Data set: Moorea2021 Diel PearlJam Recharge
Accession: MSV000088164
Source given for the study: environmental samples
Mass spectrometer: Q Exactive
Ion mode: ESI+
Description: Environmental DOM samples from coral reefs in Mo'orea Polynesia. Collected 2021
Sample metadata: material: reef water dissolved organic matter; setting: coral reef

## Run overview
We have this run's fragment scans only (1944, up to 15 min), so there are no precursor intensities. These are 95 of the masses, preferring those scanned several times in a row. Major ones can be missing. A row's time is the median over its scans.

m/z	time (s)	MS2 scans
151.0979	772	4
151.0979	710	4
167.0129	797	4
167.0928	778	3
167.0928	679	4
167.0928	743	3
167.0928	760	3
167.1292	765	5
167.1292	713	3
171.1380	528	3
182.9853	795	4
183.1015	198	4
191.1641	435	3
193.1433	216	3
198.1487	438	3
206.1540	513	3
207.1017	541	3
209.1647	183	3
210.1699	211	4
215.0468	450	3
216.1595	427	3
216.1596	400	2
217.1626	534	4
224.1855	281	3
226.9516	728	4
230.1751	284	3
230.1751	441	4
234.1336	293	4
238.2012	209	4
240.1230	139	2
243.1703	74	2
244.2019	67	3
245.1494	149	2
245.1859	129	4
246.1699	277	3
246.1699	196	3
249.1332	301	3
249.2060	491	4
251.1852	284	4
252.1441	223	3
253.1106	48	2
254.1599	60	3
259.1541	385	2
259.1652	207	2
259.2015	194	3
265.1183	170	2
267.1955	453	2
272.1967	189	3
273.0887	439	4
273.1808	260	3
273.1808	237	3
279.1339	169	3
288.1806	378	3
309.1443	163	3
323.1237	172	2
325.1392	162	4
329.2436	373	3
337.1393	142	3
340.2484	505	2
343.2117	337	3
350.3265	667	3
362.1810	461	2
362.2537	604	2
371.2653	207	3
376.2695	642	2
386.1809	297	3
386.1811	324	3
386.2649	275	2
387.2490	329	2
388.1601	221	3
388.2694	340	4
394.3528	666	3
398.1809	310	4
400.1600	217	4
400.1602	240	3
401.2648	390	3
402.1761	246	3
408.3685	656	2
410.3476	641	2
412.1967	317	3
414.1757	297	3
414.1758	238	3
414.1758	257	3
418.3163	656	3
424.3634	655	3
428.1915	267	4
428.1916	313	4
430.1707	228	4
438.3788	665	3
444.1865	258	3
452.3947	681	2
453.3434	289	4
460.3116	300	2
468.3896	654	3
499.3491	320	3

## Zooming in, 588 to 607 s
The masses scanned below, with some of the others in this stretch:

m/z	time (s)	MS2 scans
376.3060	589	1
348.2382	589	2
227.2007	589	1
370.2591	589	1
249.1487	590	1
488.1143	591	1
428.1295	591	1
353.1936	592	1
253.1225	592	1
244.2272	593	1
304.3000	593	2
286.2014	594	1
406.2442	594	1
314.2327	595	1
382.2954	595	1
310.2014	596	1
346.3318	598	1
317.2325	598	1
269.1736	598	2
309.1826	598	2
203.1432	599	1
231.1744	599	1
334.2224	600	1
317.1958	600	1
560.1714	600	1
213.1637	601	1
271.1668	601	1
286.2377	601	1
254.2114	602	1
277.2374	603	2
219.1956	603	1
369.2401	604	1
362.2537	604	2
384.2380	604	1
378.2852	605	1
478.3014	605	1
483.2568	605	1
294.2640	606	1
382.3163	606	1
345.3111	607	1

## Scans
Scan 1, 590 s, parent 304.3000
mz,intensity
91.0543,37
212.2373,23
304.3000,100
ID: [M]+ of C21H38N: Benzododecinium, CCCCCCCCCCCC[N+](C)(C)Cc1ccccc1, or an isomer much like it. Confidence 0.97.
Peak assignments:
- 91.0543: C7H7+
- 212.2373: C14H30N+ (C7H8 lost)
- 304.3000: C21H38N+ (precursor)

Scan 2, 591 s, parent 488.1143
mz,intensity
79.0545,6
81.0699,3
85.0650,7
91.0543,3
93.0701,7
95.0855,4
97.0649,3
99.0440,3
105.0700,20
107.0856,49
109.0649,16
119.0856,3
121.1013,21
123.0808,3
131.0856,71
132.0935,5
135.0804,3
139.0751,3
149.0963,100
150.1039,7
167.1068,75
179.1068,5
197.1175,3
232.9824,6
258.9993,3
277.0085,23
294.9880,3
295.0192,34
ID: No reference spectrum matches. Formula candidates: C18H22N3O13+, score 0.65; C27H19FNO7+, score 0.11. Top candidate: [M+H]+ of C18H21N3O13. Assuming C18H22N3O13+: assigned ions: 295.0192 C11H7N2O8+, 179.1068 C11H15O2+, 167.1068 C10H15O2+, 149.0963 C10H13O+, 131.0856 C10H11+, 121.1013 C9H13+, 109.0649 C7H9O+, 107.0856 C8H11+, 105.0700 C8H9+, 93.0701 C7H9+, 85.0650 C5H9O+, 79.0545 C6H7+.

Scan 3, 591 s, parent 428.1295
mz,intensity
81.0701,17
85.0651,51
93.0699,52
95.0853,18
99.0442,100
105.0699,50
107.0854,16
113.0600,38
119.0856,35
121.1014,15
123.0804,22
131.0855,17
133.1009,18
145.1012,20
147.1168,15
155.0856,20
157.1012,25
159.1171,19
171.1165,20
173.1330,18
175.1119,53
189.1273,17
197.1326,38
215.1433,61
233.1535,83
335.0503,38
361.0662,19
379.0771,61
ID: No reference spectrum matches. Formula candidates: C17H22N3O10+, score 0.77. Top candidate: [M+H]+ of C17H21N3O10. Assuming C17H22N3O10+: assigned ions: 379.0771 C16H15N2O9+, 361.0662 C16H13N2O8+, 335.0503 C14H11N2O8+, 233.1535 C15H21O2+, 215.1433 C15H19O+, 197.1326 C15H17+, 189.1273 C13H17O+, 175.1119 C12H15O+, 173.1330 C13H17+, 171.1165 C13H15+, 159.1171 C12H15+, 157.1012 C12H13+, 155.0856 C12H11+, 147.1168 C11H15+, 145.1012 C11H13+, 133.1009 C10H13+, 131.0855 C10H11+, 123.0804 C8H11O+, 121.1014 C9H13+, 119.0856 C9H11+, 113.0600 C6H9O2+, 107.0854 C8H11+, 105.0699 C8H9+, 99.0442 C5H7O2+, 95.0853 C7H11+, 93.0699 C7H9+, 85.0651 C5H9O+, 81.0701 C6H9+.

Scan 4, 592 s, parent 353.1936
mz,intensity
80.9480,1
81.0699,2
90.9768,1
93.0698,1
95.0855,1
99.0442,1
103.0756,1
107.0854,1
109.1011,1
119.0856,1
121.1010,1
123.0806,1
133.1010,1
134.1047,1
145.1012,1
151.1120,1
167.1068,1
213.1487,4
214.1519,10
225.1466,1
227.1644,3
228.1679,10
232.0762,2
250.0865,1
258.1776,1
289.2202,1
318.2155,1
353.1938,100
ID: Composition C17H30NaO6+; not identified further. This ion alone may not settle the call.

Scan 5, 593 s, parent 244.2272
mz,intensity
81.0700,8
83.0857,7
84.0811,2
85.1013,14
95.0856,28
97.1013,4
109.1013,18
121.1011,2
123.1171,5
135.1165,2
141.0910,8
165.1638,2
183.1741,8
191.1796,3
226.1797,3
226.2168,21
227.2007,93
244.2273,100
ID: Tentatively N-lauroylethanolamine, CCCCCCCCCCCC(=O)NCCO or a related isomer (C14H29NO2, [M+H]+). Confidence 0.51. Likely class: Organonitrogen compounds.
Peak assignments:
- 81.0700: C6H9+
- 83.0857: C6H11+
- 85.1013: C6H13+
- 95.0856: C7H11+
- 97.1013: C7H13+
- 109.1013: C8H13+
- 123.1171: C9H15+
- 183.1741: C12H23O+ (C2H7NO lost)
- 226.2168: C14H28NO+ (H2O lost)
- 227.2007: C14H27O2+ (NH3 lost)
- 244.2273: C14H30NO2+ (precursor)

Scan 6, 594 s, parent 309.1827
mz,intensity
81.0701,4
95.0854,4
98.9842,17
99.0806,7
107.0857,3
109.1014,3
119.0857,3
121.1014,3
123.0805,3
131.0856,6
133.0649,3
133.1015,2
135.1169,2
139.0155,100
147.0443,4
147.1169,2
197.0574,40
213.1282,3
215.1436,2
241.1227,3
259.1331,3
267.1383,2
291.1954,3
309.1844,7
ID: Tentative composition C14H30O5P+. Confidence 0.59.
Peak assignments:
- 95.0854: C7H11+
- 98.9842: H4O4P+
- 99.0806: C6H11O+
- 131.0856: C10H11+
- 139.0155: C3H8O4P+
- 197.0574: C6H14O5P+
- 309.1844: C14H30O5P+ (precursor)

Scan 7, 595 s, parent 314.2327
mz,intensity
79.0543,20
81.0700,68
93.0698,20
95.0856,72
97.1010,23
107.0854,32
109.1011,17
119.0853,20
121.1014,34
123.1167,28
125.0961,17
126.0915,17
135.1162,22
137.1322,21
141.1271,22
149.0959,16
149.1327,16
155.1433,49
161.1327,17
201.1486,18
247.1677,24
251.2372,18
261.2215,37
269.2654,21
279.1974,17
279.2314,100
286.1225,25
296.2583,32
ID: Ion C17H32NO4+, likely [M+NH4]+ of C17H28O4; structure open. Confidence 0.87.
Peak assignments:
- 79.0543: C6H7+
- 81.0700: C6H9+
- 93.0698: C7H9+
- 95.0856: C7H11+
- 97.1010: C7H13+
- 107.0854: C8H11+
- 109.1011: C8H13+
- 119.0853: C9H11+
- 121.1014: C9H13+
- 123.1167: C9H15+
- 125.0961: C8H13O+
- 135.1162: C10H15+
- 137.1322: C10H17+
- 141.1271: C9H17O+
- 149.0959: C10H13O+
- 149.1327: C11H17+
- 155.1433: C10H19O+
- 161.1327: C12H17+
- 201.1486: C11H21O3+

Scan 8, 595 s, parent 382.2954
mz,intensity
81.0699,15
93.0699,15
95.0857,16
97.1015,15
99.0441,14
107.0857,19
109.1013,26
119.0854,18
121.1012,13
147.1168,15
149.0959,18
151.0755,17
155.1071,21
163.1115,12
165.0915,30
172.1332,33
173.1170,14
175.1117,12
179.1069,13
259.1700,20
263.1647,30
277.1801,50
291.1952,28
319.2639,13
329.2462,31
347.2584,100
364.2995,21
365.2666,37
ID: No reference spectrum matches. Formula: undetermined. Neutral losses: H2O + NH3 to 347.2584. Small ions: 173.1170 C9H17O3+, 172.1332 C9H18NO2+, 165.0915 C10H13O2+, 163.1115 C11H15O+, 155.1071 C9H15O2+, 151.0755 C9H11O2+, 149.0959 C10H13O+, 147.1168 C11H15+, 121.1012 C9H13+, 119.0854 C9H11+, 109.1013 C8H13+, 107.0857 C8H11+, 99.0441 C5H7O2+, 97.1015 C7H13+, 95.0857 C7H11+, 93.0699 C7H9+, 81.0699 C6H9+.

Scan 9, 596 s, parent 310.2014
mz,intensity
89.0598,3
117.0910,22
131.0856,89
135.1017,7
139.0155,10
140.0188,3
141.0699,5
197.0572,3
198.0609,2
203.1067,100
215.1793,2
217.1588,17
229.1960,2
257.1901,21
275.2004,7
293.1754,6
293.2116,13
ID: Ion C17H28NO4+, likely [M+NH4]+ of C17H24O4; structure open. Much of the strong signal is not assigned to this ion.

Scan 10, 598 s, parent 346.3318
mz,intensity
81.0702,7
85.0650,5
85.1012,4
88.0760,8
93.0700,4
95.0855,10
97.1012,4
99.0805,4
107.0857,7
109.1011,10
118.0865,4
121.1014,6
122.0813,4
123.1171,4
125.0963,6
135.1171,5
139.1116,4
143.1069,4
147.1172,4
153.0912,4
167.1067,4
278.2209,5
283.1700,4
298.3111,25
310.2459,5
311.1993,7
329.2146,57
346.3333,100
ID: Tentative composition C20H44NO3+. Confidence 0.88.
Peak assignments:
- 81.0702: C6H9+
- 85.0650: C5H9O+
- 85.1012: C6H13+
- 88.0760: C4H10NO+
- 93.0700: C7H9+
- 95.0855: C7H11+
- 97.1012: C7H13+
- 99.0805: C6H11O+
- 107.0857: C8H11+
- 109.1011: C8H13+
- 118.0865: C5H12NO2+
- 121.1014: C9H13+
- 122.0813: C4H12NO3+
- 123.1171: C9H15+
- 125.0963: C8H13O+
- 135.1171: C10H15+
- 139.1116: C9H15O+
- 143.1069: C8H15O2+
- 147.1172: C11H15+
- 298.3111: C19H40NO+ (CH4O2 lost)
- 346.3333: C20H44NO3+ (precursor)

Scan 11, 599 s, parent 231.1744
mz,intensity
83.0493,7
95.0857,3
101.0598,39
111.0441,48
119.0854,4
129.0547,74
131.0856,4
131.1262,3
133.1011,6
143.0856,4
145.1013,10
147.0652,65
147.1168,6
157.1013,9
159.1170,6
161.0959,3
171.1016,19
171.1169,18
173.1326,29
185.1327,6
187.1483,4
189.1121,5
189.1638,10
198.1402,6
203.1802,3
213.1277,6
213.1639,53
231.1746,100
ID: Tentative composition C16H23O+. Much of the strong signal is not assigned to this ion.

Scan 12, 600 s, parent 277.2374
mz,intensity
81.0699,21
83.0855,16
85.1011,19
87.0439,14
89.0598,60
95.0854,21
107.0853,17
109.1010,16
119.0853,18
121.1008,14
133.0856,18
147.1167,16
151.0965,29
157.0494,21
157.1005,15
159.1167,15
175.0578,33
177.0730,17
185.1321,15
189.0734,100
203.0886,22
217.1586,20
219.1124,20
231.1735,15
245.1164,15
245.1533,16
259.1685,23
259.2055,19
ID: Ion C15H33O4+, likely [M+H]+ of C15H32O4; structure open.

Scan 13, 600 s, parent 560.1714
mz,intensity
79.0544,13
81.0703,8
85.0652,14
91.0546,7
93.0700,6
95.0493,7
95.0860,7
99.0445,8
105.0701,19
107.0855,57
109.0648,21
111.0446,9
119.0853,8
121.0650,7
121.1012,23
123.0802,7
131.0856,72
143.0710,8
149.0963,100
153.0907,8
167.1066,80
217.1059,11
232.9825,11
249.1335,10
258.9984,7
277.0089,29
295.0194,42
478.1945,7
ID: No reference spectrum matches. Formula candidates: C18H36NNaO15P+, score 0.22; C22H30N3O14+, score 0.09. Small ions: 149.0963 C10H13O+, 131.0856 C10H11+, 123.0802 C8H11O+, 121.1012 C9H13+, 121.0650 C8H9O+, 119.0853 C9H11+, 111.0446 C6H7O2+, 109.0648 C7H9O+, 107.0855 C8H11+, 105.0701 C8H9+, 99.0445 C5H7O2+, 95.0860 C7H11+, 95.0493 C6H7O+, 93.0700 C7H9+, 91.0546 C7H7+, 85.0652 C5H9O+, 81.0703 C6H9+, 79.0544 C6H7+.

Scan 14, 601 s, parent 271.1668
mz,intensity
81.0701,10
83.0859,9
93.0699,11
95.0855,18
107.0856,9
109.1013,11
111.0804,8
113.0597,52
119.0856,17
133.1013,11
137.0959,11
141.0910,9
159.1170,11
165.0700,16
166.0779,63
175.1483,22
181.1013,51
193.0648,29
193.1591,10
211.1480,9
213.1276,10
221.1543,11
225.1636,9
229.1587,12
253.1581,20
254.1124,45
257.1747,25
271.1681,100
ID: Ion C16H24NaO2+, likely [M+Na]+ of C16H24O2; structure open. Confidence 0.79.
Peak assignments:
- 81.0701: C6H9+
- 83.0859: C6H11+
- 93.0699: C7H9+
- 95.0855: C7H11+
- 107.0856: C8H11+
- 109.1013: C8H13+
- 111.0804: C7H11O+
- 113.0597: C6H9O2+
- 119.0856: C9H11+
- 133.1013: C10H13+
- 137.0959: C9H13O+
- 141.0910: C8H13O2+
- 159.1170: C12H15+
- 175.1483: C13H19+ (C3H5NaO2 lost)
- 193.1591: C13H21O+ (C3H3NaO lost)
- 211.1480: C16H19+
- 221.1543: C14H21O2+ (C2H3Na lost)
- 229.1587: C16H21O+
- 271.1681: C16H24NaO2+ (precursor)

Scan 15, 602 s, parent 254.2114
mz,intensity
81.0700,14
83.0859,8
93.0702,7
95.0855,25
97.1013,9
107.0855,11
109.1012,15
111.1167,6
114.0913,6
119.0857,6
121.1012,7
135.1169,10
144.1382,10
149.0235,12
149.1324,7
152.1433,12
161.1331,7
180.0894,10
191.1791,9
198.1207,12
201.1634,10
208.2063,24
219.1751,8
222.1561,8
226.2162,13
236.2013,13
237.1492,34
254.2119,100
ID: Composition C15H28NO2+; not identified further. Confidence 1.00.
Peak assignments:
- 81.0700: C6H9+
- 83.0859: C6H11+
- 93.0702: C7H9+
- 95.0855: C7H11+
- 97.1013: C7H13+
- 107.0855: C8H11+
- 109.1012: C8H13+
- 111.1167: C8H15+
- 114.0913: C6H12NO+
- 119.0857: C9H11+
- 121.1012: C9H13+
- 135.1169: C10H15+
- 144.1382: C8H18NO+
- 149.1324: C11H17+
- 152.1433: C10H18N+
- 161.1331: C12H17+
- 191.1791: C14H23+ (CH5NO2 lost)
- 201.1634: C15H21+ (2 H2O + NH3 lost)
- 208.2063: C14H26N+ (CH2O2 lost)
- 219.1751: C15H23O+ (H2O + NH3 lost)
- 226.2162: C14H28NO+ (CO lost)
- 236.2013: C15H26NO+ (H2O lost)
- 254.2119: C15H28NO2+ (precursor)

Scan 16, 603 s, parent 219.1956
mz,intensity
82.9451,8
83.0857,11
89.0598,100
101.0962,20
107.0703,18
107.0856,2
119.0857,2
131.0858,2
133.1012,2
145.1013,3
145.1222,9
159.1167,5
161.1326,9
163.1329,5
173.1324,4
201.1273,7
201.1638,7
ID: Tentatively 1-[2-(2-butoxyethoxy)ethoxy]butane, CCCCOCCOCCOCCCC or a related isomer (C12H26O3, [M+H]+). Confidence 0.51. Likely class: Organooxygen compounds.
Peak assignments:
- 83.0857: C6H11+
- 101.0962: C6H13O+
- 107.0703: C4H11O3+
- 145.1222: C8H17O2+ (C4H10O lost)
- 163.1329: C8H19O3+ (C4H8 lost)

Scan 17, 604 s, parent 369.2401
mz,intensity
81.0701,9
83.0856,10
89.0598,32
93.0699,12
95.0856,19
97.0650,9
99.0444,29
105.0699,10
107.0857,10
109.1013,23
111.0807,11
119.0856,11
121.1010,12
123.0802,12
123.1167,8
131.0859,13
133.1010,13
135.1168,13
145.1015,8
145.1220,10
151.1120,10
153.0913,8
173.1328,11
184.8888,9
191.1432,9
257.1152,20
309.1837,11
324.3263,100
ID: Tentative composition C22H34NaO3+. Confidence 0.52.
Peak assignments:
- 81.0701: C6H9+
- 83.0856: C6H11+
- 93.0699: C7H9+
- 95.0856: C7H11+
- 97.0650: C6H9O+
- 99.0444: C5H7O2+
- 105.0699: C8H9+
- 107.0857: C8H11+
- 109.1013: C8H13+
- 111.0807: C7H11O+
- 119.0856: C9H11+
- 121.1010: C9H13+
- 123.0802: C8H11O+
- 123.1167: C9H15+
- 131.0859: C10H11+
- 133.1010: C10H13+
- 135.1168: C10H15+
- 145.1015: C11H13+
- 145.1220: C8H17O2+
- 151.1120: C10H15O+
- 153.0913: C9H13O2+
- 173.1328: C13H17+
- 191.1432: C13H19O+
- 257.1152: C14H18NaO3+
- 309.1837: C19H26NaO2+ (C3H8O lost)

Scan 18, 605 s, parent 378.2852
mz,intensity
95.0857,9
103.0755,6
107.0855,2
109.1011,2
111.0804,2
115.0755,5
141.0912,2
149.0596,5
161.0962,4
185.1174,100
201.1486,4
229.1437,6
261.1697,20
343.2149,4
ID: Tentative composition C19H40NO6+. Confidence 0.74.
Peak assignments:
- 95.0857: C7H11+
- 103.0755: C5H11O2+
- 115.0755: C6H11O2+
- 149.0596: C9H9O2+
- 185.1174: C10H17O3+
- 261.1697: C13H25O5+

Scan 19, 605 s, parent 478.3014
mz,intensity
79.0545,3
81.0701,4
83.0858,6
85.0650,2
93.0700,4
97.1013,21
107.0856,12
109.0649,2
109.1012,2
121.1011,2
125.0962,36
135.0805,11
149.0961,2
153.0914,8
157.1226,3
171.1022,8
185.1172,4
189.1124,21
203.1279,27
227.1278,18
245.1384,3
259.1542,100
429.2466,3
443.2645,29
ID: Tentative composition C23H44NO9+.
Peak assignments:
- 81.0701: C6H9+
- 83.0858: C6H11+
- 97.1013: C7H13+
- 107.0856: C8H11+
- 125.0962: C8H13O+
- 135.0805: C9H11O+
- 153.0914: C9H13O2+
- 171.1022: C9H15O3+
- 189.1124: C9H17O4+
- 203.1279: C10H19O4+
- 227.1278: C12H19O4+
- 259.1542: C13H23O5+
- 443.2645: C23H39O8+ (H2O + NH3 lost)

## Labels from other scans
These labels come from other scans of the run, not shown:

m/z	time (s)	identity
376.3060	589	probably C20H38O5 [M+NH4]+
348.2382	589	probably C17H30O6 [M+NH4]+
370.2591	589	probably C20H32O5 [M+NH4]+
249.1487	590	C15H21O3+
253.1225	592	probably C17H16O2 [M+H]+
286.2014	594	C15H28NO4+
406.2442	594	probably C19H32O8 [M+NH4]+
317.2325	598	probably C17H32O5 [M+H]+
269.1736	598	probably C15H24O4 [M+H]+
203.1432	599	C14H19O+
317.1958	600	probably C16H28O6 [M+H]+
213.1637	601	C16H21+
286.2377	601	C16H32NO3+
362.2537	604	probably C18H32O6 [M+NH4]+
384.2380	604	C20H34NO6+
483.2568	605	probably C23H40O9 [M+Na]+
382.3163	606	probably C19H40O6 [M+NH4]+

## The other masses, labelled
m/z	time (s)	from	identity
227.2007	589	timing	probably [M+H-NH3]+ of the molecule that gives 244.2272 (tentatively N-lauroylethanolamine or an isomer)
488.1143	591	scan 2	unknown
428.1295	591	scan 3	unknown
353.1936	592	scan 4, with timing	probably [M+Na]+ of the molecule that gives 348.2382 (C17H30O6)
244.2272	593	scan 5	tentatively N-lauroylethanolamine or an isomer, C14H29NO2 [M+H]+
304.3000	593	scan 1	Benzododecinium or an isomer, C21H38N [M]+, usually a lab contaminant
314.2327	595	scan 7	probably C17H28O4 [M+NH4]+
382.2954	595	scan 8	unknown
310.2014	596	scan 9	probably C17H24O4 [M+NH4]+ (the spectrum may be mixed)
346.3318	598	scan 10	tentatively C20H44NO3+
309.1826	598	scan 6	tentatively C14H30O5P+
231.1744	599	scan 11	tentatively C16H23O+ (the spectrum may be mixed)
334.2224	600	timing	probably [M+NH4]+ of the molecule that gives 317.1958 (C16H28O6)
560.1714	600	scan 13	unknown
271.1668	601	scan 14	probably C16H24O2 [M+Na]+
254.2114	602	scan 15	C15H28NO2+
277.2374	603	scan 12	probably C15H32O4 [M+H]+
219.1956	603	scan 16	tentatively 1-[2-(2-butoxyethoxy)ethoxy]butane or an isomer, C12H26O3 [M+H]+, usually a lab contaminant
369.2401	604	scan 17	tentatively C22H34NaO3+
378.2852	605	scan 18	tentatively C19H40NO6+
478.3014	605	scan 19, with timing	probably [M+NH4]+ of the molecule that gives 483.2568 (C23H40O9)
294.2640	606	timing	probably [M+NH4]+ of the molecule that gives 277.2374 (C15H32O4)
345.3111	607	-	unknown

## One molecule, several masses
- At 589 s, 2 masses probably come from one molecule, C17H30O6: 348.2382 [M+NH4]+ and 353.1936 [M+Na]+.
- At 593 s, 2 masses probably come from one molecule, tentatively N-lauroylethanolamine or an isomer (C14H29NO2): 244.2272 [M+H]+ and 227.2007 [M+H-NH3]+.
- At 600 s, 2 masses probably come from one molecule, C16H28O6: 317.1958 [M+H]+ and 334.2224 [M+NH4]+.
- At 603 s, 2 masses probably come from one molecule, C15H32O4: 277.2374 [M+H]+ and 294.2640 [M+NH4]+.
- At 605 s, 2 masses probably come from one molecule, C23H40O9: 483.2568 [M+Na]+ and 478.3014 [M+NH4]+.